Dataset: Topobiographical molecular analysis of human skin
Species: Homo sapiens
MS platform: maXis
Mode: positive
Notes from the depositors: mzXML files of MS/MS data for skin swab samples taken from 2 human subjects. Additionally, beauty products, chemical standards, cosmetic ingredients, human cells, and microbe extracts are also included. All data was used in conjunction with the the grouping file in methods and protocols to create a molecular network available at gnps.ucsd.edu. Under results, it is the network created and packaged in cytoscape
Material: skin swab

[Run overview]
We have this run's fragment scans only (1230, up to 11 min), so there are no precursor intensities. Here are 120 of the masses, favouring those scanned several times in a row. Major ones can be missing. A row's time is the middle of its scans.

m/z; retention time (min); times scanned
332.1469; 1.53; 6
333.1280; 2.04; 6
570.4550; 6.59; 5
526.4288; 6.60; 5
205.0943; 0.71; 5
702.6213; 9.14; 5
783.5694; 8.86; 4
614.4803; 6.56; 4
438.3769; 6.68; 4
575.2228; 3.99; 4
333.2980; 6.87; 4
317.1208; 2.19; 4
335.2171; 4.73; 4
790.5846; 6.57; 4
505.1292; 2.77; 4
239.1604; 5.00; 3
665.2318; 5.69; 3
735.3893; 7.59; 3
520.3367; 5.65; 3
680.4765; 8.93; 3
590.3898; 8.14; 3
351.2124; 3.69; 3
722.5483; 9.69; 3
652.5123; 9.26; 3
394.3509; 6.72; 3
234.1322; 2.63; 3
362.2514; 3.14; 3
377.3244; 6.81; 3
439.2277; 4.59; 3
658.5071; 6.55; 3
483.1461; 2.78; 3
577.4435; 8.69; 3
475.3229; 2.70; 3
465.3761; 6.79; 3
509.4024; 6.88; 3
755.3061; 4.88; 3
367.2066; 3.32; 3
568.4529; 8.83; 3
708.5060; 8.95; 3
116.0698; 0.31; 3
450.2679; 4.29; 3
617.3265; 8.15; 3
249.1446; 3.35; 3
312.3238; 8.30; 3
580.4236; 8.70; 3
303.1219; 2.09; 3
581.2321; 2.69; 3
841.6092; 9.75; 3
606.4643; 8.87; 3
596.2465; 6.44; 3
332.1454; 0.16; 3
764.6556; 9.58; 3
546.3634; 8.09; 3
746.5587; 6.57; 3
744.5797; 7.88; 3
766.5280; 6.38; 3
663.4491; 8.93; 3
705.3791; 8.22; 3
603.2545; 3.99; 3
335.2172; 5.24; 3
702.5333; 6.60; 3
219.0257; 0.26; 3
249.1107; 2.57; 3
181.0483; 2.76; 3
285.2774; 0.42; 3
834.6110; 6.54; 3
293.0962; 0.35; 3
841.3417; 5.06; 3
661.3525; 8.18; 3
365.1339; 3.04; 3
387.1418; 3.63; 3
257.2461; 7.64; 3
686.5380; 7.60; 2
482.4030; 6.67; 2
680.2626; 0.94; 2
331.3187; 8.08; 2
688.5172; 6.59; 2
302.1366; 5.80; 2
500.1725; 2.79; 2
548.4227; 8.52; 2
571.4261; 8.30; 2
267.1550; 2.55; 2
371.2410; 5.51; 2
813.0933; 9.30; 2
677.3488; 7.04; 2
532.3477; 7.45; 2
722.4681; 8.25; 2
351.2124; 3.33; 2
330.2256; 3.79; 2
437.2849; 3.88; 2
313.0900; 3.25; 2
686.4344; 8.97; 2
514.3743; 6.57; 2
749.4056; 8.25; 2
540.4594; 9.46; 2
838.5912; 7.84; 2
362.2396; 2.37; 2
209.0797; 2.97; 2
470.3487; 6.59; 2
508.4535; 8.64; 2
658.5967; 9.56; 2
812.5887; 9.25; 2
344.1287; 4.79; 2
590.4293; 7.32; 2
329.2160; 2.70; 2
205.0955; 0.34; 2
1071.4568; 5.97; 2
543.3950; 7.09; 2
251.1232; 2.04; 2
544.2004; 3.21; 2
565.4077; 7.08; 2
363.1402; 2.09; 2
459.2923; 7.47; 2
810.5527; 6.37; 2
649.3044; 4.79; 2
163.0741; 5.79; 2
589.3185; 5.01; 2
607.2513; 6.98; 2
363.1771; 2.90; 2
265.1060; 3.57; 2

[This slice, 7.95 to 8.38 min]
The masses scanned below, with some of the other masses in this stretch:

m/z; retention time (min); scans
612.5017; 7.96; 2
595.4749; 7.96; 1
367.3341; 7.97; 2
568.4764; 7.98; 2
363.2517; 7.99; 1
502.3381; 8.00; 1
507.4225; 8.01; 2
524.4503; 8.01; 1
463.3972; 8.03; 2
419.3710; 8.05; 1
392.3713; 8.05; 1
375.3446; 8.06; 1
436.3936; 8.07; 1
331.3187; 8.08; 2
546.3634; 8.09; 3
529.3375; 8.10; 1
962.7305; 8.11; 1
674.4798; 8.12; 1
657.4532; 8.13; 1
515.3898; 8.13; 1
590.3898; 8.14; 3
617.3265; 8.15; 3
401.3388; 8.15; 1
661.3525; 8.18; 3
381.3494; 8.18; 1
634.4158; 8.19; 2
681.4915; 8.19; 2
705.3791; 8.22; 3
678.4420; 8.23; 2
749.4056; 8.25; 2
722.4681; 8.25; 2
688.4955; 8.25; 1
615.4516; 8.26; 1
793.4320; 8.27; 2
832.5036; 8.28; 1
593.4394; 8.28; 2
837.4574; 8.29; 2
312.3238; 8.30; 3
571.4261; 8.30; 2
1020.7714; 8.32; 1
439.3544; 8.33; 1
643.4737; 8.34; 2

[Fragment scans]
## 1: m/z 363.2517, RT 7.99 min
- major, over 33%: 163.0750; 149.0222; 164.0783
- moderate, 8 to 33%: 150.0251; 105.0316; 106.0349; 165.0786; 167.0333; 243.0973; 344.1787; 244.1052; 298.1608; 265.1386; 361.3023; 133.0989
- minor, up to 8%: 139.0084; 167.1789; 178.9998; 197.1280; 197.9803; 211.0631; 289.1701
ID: Likely formula C22H34O4 ([M+H]+, ion C22H35O4+). This scan alone may not settle the call.
Possible structures for C22H34O4 [M+H]+ (probability):
  Diheptyl phthalate, CCCCCCCOC(=O)c1ccccc1C(=O)OCCCCCCC: 24%
  bis(5-methylhexan-3-yl) benzene-1,2-dicarboxylate, CCC(CC(C)C)OC(=O)c1ccccc1C(=O)OC(CC)CC(C)C: 6%
  diheptan-2-yl benzene-1,2-dicarboxylate, CCCCCC(C)OC(=O)c1ccccc1C(=O)OC(C)CCCCC: 3%
  diheptan-4-yl benzene-1,2-dicarboxylate, CCCC(CCC)OC(=O)c1ccccc1C(=O)OC(CCC)CCC: 3%
  bis(5-methylhexan-2-yl) benzene-1,2-dicarboxylate, CC(C)CCC(C)OC(=O)c1ccccc1C(=O)OC(C)CCC(C)C: 3%
  not listed: 61%
Peak formulas, by exact mass:
  m/z 167.1789 C12H23+
  m/z 167.0333 C8H7O4+
  m/z 163.0750 C10H11O2+
  m/z 149.0222 C8H5O3+
  m/z 133.0989 C10H13+
  m/z 105.0316 C7H5O+

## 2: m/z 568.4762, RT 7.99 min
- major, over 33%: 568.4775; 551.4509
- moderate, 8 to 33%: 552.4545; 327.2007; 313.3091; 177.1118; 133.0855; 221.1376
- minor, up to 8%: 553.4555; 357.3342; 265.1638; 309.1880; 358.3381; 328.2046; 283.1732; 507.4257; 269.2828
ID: Tentatively CCCCCCCCCCCCCCCCOCCOCCOCCOCCOCCOCCOCCO or a related isomer (C30H62O8, [M+NH4]+). Likely class: Organooxygen compounds.
Peak formulas, by exact mass:
  m/z 568.4775 precursor
  m/z 551.4509 C30H63O8+ (NH3 lost)
  m/z 327.2007 C14H31O8+

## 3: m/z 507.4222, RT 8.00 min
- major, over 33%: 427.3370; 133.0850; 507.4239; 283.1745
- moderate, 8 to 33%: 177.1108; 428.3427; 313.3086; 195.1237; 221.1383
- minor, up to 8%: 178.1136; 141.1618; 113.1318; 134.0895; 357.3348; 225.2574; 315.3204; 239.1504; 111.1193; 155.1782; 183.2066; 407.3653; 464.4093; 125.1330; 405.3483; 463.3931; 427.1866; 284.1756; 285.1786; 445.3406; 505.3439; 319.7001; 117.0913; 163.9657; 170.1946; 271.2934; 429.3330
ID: Tentative composition C28H59O7+. This ion alone may not settle the call.
Peak formulas, by exact mass:
  m/z 507.4239 precursor
  m/z 463.3931 C26H55O6+ (C2H4O lost)
  m/z 427.3370 C25H47O5+
  m/z 357.3348 C22H45O3+
  m/z 315.3204 C20H43O2+
  m/z 313.3086 C20H41O2+
  m/z 283.1745 C12H27O7+
  m/z 239.1504 C10H23O6+
  m/z 225.2574 C16H33+
  m/z 195.1237 C8H19O5+
  m/z 155.1782 C11H23+
  m/z 141.1618 C10H21+
  m/z 125.1330 C9H17+
  m/z 113.1318 C8H17+

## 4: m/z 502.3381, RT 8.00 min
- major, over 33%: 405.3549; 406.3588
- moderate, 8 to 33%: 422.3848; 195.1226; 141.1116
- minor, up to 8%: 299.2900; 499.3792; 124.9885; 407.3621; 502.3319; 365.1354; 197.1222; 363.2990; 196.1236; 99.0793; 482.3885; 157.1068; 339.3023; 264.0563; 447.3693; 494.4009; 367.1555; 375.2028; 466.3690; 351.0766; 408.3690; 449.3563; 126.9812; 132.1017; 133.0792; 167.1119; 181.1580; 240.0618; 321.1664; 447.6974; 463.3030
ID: Tentatively CCCCCCCCCCCCCCCOCCOCCOCCOCCOS(=O)(=O)O or a related isomer (C23H48O8S, [M+NH4]+). Likely class: Organic sulfuric acids and derivatives. This scan alone may not settle the call.
Peak formulas, by exact mass:
  m/z 405.3549 C23H49O5+ (H3NO3S lost)
  m/z 299.2900 C19H39O2+
  m/z 195.1226 C8H19O5+
  m/z 124.9885 C2H5O4S+

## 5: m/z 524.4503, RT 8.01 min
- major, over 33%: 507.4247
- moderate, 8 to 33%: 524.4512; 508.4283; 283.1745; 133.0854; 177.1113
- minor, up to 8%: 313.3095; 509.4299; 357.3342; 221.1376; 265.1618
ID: Tentatively CCCCCCCCCCCCCCCCOCCOCCOCCOCCOCCOCCO or a related isomer (C28H58O7, [M+NH4]+).
Peak formulas, by exact mass:
  m/z 524.4512 precursor
  m/z 507.4247 C28H59O7+ (NH3 lost)
  m/z 283.1745 C12H27O7+

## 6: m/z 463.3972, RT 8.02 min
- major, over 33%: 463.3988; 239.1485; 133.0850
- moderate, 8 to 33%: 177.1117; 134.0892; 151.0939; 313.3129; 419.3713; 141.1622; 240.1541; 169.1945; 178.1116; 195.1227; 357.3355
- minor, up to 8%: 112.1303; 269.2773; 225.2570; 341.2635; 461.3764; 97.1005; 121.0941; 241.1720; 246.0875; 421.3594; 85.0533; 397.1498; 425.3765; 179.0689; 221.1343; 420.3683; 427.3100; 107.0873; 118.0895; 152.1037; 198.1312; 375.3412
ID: Tentative composition C26H55O6+.
Possible structures for C26H54O6 [M+H]+ (probability):
  2-[2-[2-[2-(2-hexadecoxyethoxy)ethoxy]ethoxy]ethoxy]ethanol, CCCCCCCCCCCCCCCCOCCOCCOCCOCCOCCO: 38%
  not listed: 62%
Peak formulas, by exact mass:
  m/z 463.3988 precursor
  m/z 419.3713 C24H51O5+ (C2H4O lost)
  m/z 375.3412 C22H47O4+ (C4H8O2 lost)
  m/z 357.3355 C22H45O3+
  m/z 239.1485 C10H23O6+
  m/z 225.2570 C16H33+
  m/z 195.1227 C8H19O5+
  m/z 169.1945 C12H25+
  m/z 151.0939 C6H15O4+
  m/z 141.1622 C10H21+
  m/z 97.1005 C7H13+

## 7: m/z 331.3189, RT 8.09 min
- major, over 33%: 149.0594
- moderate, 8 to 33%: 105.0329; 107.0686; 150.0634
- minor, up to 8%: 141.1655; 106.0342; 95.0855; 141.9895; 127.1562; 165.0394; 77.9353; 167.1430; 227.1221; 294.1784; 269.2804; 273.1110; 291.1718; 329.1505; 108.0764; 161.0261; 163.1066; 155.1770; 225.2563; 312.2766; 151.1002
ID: Tentative composition C20H43O3+.

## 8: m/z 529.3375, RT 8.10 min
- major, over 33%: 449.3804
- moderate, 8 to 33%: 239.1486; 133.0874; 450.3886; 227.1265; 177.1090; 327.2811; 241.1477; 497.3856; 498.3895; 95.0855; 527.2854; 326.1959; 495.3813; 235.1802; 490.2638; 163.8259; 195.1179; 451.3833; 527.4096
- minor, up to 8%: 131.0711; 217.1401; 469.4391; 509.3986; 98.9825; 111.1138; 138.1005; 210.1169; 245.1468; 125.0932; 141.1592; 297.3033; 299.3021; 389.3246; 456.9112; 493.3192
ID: Likely formula C25H52O9S ([M+H]+, ion C25H53O9S+). Likely class: Organic sulfuric acids and derivatives. This scan alone may not settle the call.
Possible structures for C25H52O9S [M+H]+ (probability):
  CCCCCCCCCCCCCCCOCCOCCOCCOCCOCCOS(=O)(=O)O: 38%
  not listed: 62%
Peak formulas, by exact mass:
  m/z 493.3192 C25H49O7S+ (2 H2O lost)
  m/z 449.3804 C25H53O6+ (SO3 lost)
  m/z 389.3246 C22H45O5+
  m/z 239.1486 C10H23O6+
  m/z 227.1265 C12H19O4+
  m/z 217.1401 C11H21O4+
  m/z 177.1090 C8H17O4+
  m/z 131.0711 C6H11O3+
  m/z 95.0855 C7H11+

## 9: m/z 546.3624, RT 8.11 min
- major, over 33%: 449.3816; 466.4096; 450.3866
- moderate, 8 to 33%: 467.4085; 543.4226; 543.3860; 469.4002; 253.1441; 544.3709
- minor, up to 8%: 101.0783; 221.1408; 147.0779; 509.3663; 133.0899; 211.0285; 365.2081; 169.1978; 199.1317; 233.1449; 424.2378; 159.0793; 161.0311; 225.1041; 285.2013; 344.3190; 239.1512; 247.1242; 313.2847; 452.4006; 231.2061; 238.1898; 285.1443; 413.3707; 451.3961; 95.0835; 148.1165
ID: Appears at about the same time as scan 8, and the two masses fit one molecule, C25H52O9S, as [M+H]+ there and [M+NH4]+ here. So this ion is probably C25H56NO9S+.

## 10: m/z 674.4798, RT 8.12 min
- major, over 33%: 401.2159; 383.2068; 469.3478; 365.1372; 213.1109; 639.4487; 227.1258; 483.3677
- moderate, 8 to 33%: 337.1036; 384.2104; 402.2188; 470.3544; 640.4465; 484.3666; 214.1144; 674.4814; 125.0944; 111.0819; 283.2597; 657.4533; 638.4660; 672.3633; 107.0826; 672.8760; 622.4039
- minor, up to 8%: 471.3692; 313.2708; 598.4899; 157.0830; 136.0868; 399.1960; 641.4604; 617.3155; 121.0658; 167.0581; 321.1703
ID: Tentative composition C36H68NO10+.
Peak formulas, by exact mass:
  m/z 674.4814 precursor
  m/z 657.4533 C36H65O10+ (NH3 lost)
  m/z 639.4487 C36H63O9+ (H2O + NH3 lost)
  m/z 638.4660 C36H64NO8+ (2 H2O lost)
  m/z 483.3677 C28H51O6+
  m/z 471.3692 C27H51O6+
  m/z 469.3478 C27H49O6+
  m/z 401.2159 C20H33O8+
  m/z 313.2708 C19H37O3+
  m/z 283.2597 C18H35O2+
  m/z 227.1258 C12H19O4+
  m/z 213.1109 C11H17O4+
  m/z 125.0944 C8H13O+
  m/z 121.0658 C8H9O+

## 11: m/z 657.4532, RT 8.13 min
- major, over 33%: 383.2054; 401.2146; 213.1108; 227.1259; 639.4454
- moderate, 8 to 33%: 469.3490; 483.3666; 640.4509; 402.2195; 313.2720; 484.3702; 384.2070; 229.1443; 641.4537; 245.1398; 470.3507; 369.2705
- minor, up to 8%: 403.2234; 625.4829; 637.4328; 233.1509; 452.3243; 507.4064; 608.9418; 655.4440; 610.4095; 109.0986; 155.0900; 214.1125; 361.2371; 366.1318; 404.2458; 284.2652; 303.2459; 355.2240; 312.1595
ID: Tentative composition C36H65O10+.
Peak formulas, by exact mass:
  m/z 639.4454 C36H63O9+ (H2O lost)
  m/z 507.4064 C31H55O5+
  m/z 483.3666 C28H51O6+
  m/z 469.3490 C27H49O6+
  m/z 401.2146 C20H33O8+
  m/z 383.2054 C20H31O7+
  m/z 361.2371 C22H33O4+
  m/z 355.2240 C23H31O3+
  m/z 313.2720 C19H37O3+
  m/z 245.1398 C12H21O5+
  m/z 233.1509 C15H21O2+
  m/z 229.1443 C12H21O4+
  m/z 227.1259 C12H19O4+
  m/z 213.1108 C11H17O4+

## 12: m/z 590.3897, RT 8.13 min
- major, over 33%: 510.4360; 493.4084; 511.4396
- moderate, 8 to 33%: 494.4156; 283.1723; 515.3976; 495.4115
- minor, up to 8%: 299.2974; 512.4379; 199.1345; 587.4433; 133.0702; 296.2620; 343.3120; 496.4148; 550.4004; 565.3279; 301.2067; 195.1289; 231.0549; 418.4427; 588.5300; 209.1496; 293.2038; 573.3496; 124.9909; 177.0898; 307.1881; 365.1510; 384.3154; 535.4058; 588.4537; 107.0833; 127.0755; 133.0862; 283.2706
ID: Tentative composition C27H60NO10S+.

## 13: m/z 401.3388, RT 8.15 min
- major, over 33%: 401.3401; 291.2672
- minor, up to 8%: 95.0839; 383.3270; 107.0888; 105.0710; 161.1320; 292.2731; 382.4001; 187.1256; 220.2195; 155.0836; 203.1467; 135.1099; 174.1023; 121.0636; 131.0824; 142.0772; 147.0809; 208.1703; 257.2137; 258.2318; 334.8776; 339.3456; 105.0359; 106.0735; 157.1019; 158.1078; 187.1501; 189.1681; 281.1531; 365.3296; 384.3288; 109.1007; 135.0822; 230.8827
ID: Tentative composition C27H45O2+.
Peak formulas, by exact mass:
  m/z 401.3401 precursor
  m/z 383.3270 C27H43O+ (H2O lost)
  m/z 291.2672 C20H35O+
  m/z 161.1320 C12H17+
  m/z 157.1019 C12H13+
  m/z 155.0836 C12H11+
  m/z 147.0809 C10H11O+
  m/z 121.0636 C8H9O+
  m/z 109.1007 C8H13+
  m/z 105.0710 C8H9+
  m/z 95.0839 C7H11+

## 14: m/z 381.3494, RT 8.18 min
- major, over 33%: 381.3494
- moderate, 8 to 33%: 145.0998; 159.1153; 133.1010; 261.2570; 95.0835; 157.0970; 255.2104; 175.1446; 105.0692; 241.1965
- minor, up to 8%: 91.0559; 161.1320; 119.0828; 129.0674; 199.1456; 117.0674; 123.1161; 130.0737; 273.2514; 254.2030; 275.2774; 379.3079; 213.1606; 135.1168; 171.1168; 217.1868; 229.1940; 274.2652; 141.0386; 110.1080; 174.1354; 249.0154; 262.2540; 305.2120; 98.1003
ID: Tentative composition C28H45+.
Possible structures for C28H44 [M+H]+ (probability):
  CC(C)C(C)CCC(C)C1CCC2C3C=CC4=CC=CCC4(C)C3CCC12C: 14%
  C=C1CCC2CC12CC=C1CCCC2(C)C1CCC2C(C)C=CC(C)C(C)C: 7%
  CC=C(CCC(C)C12CCCC1C1CC=C3C=CCCC3(C)C1CC2)C(C)C: 6%
  CC(C)C(C)CCC(C)C1CCC2C3CC=C4C=CC=CC4(C)C3CCC12C: 3%
  not listed: 70%
Peak formulas, by exact mass:
  m/z 381.3494 precursor
  m/z 261.2570 C19H33+
  m/z 255.2104 C19H27+
  m/z 241.1965 C18H25+
  m/z 229.1940 C17H25+
  m/z 213.1606 C16H21+
  m/z 199.1456 C15H19+
  m/z 171.1168 C13H15+
  m/z 161.1320 C12H17+
  m/z 159.1153 C12H15+
  m/z 145.0998 C11H13+
  m/z 135.1168 C10H15+
  m/z 133.1010 C10H13+
  m/z 129.0674 C10H9+
  m/z 123.1161 C9H15+
  m/z 117.0674 C9H9+
  m/z 105.0692 C8H9+
  m/z 95.0835 C7H11+

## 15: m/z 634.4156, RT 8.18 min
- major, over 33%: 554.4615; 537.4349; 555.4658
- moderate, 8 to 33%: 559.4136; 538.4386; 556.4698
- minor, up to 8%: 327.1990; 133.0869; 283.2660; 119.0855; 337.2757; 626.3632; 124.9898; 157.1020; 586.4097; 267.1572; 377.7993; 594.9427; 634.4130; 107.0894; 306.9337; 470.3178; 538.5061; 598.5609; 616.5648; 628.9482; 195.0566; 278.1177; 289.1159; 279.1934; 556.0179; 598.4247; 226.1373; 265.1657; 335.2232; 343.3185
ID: Likely formula C29H60O11S ([M+NH4]+, ion C29H64NO11S+).

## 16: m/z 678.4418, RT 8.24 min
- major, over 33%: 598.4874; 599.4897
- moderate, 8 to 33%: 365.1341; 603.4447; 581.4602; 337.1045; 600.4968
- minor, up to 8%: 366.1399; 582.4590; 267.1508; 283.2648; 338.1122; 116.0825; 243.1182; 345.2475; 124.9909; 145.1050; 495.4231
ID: Tentative composition C31H68NO12S+. This ion alone may not settle the call.

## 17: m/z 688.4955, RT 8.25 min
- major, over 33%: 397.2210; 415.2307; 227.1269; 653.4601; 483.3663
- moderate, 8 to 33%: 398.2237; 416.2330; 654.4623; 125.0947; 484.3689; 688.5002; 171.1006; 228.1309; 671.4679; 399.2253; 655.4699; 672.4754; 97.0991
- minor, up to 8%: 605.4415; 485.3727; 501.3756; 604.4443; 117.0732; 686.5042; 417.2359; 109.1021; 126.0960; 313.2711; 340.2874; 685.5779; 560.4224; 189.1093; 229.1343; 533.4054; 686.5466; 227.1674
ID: The ion is C37H70NO10+. Likely class: Glycerolipids.
Peak formulas, by exact mass:
  m/z 688.5002 precursor
  m/z 671.4679 C37H67O10+ (NH3 lost)
  m/z 653.4601 C37H65O9+ (H2O + NH3 lost)
  m/z 605.4415 C36H61O7+
  m/z 604.4443 C32H62NO9+ (C5H8O lost)
  m/z 501.3756 C28H53O7+
  m/z 483.3663 C28H51O6+
  m/z 415.2307 C21H35O8+
  m/z 313.2711 C19H37O3+
  m/z 227.1269 C12H19O4+
  m/z 171.1006 C9H15O3+
  m/z 125.0947 C8H13O+
  m/z 109.1021 C8H13+
  m/z 97.0991 C7H13+

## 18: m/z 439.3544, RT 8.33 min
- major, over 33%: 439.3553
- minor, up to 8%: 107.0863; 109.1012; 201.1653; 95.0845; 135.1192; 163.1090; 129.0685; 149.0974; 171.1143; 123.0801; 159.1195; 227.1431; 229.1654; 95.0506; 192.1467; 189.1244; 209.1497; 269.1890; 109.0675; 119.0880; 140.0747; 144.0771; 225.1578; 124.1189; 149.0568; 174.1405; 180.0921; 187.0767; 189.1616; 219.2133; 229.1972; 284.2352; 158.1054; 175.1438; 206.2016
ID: Tentative composition C30H47O2+. This scan alone may not settle the call.

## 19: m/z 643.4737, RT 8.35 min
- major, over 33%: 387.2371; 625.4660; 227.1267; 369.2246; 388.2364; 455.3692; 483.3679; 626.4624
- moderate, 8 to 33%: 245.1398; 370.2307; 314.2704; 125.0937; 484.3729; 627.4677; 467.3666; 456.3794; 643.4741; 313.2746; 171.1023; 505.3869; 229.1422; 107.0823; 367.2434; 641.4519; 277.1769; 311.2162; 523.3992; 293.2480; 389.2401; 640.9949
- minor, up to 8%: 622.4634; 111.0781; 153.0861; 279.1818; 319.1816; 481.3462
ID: Tentative composition C36H67O9+.
Peak formulas, by exact mass:
  m/z 643.4741 precursor
  m/z 625.4660 C36H65O8+ (H2O lost)
  m/z 523.3992 C31H55O6+
  m/z 483.3679 C28H51O6+
  m/z 481.3462 C28H49O6+
  m/z 467.3666 C28H51O5+
  m/z 455.3692 C27H51O5+
  m/z 387.2371 C20H35O7+
  m/z 369.2246 C20H33O6+
  m/z 367.2434 C21H35O5+
  m/z 313.2746 C19H37O3+
  m/z 293.2480 C19H33O2+
  m/z 279.1818 C13H27O6+
  m/z 277.1769 C17H25O3+
  m/z 245.1398 C12H21O5+
  m/z 229.1422 C12H21O4+
  m/z 227.1267 C12H19O4+
  m/z 171.1023 C9H15O3+
  m/z 125.0937 C8H13O+
  m/z 111.0781 C7H11O+

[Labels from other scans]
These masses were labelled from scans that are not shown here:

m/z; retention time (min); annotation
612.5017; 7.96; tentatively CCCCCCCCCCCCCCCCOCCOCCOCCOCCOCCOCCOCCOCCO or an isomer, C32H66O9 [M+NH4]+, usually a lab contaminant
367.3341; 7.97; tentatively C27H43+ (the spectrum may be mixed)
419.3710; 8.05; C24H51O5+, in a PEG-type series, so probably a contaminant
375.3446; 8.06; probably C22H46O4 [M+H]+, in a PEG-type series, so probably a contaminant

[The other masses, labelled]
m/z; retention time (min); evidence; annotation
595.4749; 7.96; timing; probably [M+H]+ of the molecule that gives 612.5017 (tentatively CCCCCCCCCCCCCCCCOCCOCCOCCOCCOCCOCCOCCOCCO or an isomer), usually a lab contaminant
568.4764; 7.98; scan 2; tentatively CCCCCCCCCCCCCCCCOCCOCCOCCOCCOCCOCCOCCO or an isomer, C30H62O8 [M+NH4]+, usually a lab contaminant
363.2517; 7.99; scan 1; probably C22H34O4 [M+H]+
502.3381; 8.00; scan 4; tentatively CCCCCCCCCCCCCCCOCCOCCOCCOCCOS(=O)(=O)O or an isomer, C23H48O8S [M+NH4]+, usually a lab contaminant
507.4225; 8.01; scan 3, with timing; probably [M+H]+ of the molecule that gives 524.4503 (tentatively CCCCCCCCCCCCCCCCOCCOCCOCCOCCOCCOCCO or an isomer), usually a lab contaminant
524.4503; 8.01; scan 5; tentatively CCCCCCCCCCCCCCCCOCCOCCOCCOCCOCCOCCO or an isomer, C28H58O7 [M+NH4]+, usually a lab contaminant
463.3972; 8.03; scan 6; tentatively C26H55O6+, in a PEG-type series, so probably a contaminant
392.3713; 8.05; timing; probably [M+NH4]+ of the molecule that gives 375.3446 (C22H46O4), in a PEG-type series, so probably a contaminant
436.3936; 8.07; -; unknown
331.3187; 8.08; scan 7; tentatively C20H43O3+, in a PEG-type series, so probably a contaminant
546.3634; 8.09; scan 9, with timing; probably [M+NH4]+ of the molecule that gives 529.3375 (C25H52O9S)
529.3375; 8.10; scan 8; probably C25H52O9S [M+H]+
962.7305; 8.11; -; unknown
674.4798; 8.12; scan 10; tentatively C36H68NO10+
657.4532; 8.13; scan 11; tentatively C36H65O10+
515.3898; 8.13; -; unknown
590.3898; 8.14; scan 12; tentatively C27H60NO10S+, in a PEG-type series, so probably a contaminant
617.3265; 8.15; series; likely an ethoxylated polymer, one of a series 44.026 Da apart in neutral mass
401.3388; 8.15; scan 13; tentatively C27H45O2+
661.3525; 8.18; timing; probably [M+2Na-H]+ of the molecule that gives 634.4158 (C29H60O11S), in a PEG-type series, so probably a contaminant
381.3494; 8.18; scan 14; tentatively C28H45+
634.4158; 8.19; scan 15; probably C29H60O11S [M+NH4]+, in a PEG-type series, so probably a contaminant
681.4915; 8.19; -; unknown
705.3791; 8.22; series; likely an ethoxylated polymer, one of a series 44.026 Da apart in neutral mass
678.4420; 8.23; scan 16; tentatively C31H68NO12S+, in a PEG-type series, so probably a contaminant
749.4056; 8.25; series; likely an ethoxylated polymer, one of a series 44.026 Da apart in neutral mass
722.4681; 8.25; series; likely an ethoxylated polymer, one of a series 44.026 Da apart in neutral mass
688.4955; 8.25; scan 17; C37H70NO10+
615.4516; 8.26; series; likely an ethoxylated polymer, one of a series 44.026 Da apart in neutral mass
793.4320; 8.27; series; likely an ethoxylated polymer, one of a series 44.026 Da apart in neutral mass
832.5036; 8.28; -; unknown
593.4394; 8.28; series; likely an ethoxylated polymer, one of a series 44.026 Da apart in neutral mass
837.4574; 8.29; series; likely an ethoxylated polymer, one of a series 44.026 Da apart in neutral mass
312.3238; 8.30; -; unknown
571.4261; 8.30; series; likely an ethoxylated polymer, one of a series 44.026 Da apart in neutral mass
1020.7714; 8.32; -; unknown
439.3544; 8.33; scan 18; tentatively C30H47O2+
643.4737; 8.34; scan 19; tentatively C36H67O9+

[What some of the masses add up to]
- At 7.96 min, 2 masses probably come from one molecule, tentatively CCCCCCCCCCCCCCCCOCCOCCOCCOCCOCCOCCOCCOCCO or an isomer (C32H66O9), usually a lab contaminant: 612.5017 [M+NH4]+ and 595.4749 [M+H]+.
- At 8.01 min, 2 masses probably come from one molecule, tentatively CCCCCCCCCCCCCCCCOCCOCCOCCOCCOCCOCCO or an isomer (C28H58O7), usually a lab contaminant: 524.4503 [M+NH4]+ and 507.4225 [M+H]+.
- At 8.06 min, 2 masses probably come from one molecule, C22H46O4, in a PEG-type series, so probably a contaminant: 375.3446 [M+H]+ and 392.3713 [M+NH4]+.
- At 8.10 min, 2 masses probably come from one molecule, C25H52O9S: 529.3375 [M+H]+ and 546.3634 [M+NH4]+.
- At 8.19 min, 2 masses probably come from one molecule, C29H60O11S, in a PEG-type series, so probably a contaminant: 634.4158 [M+NH4]+ and 661.3525 [M+2Na-H]+.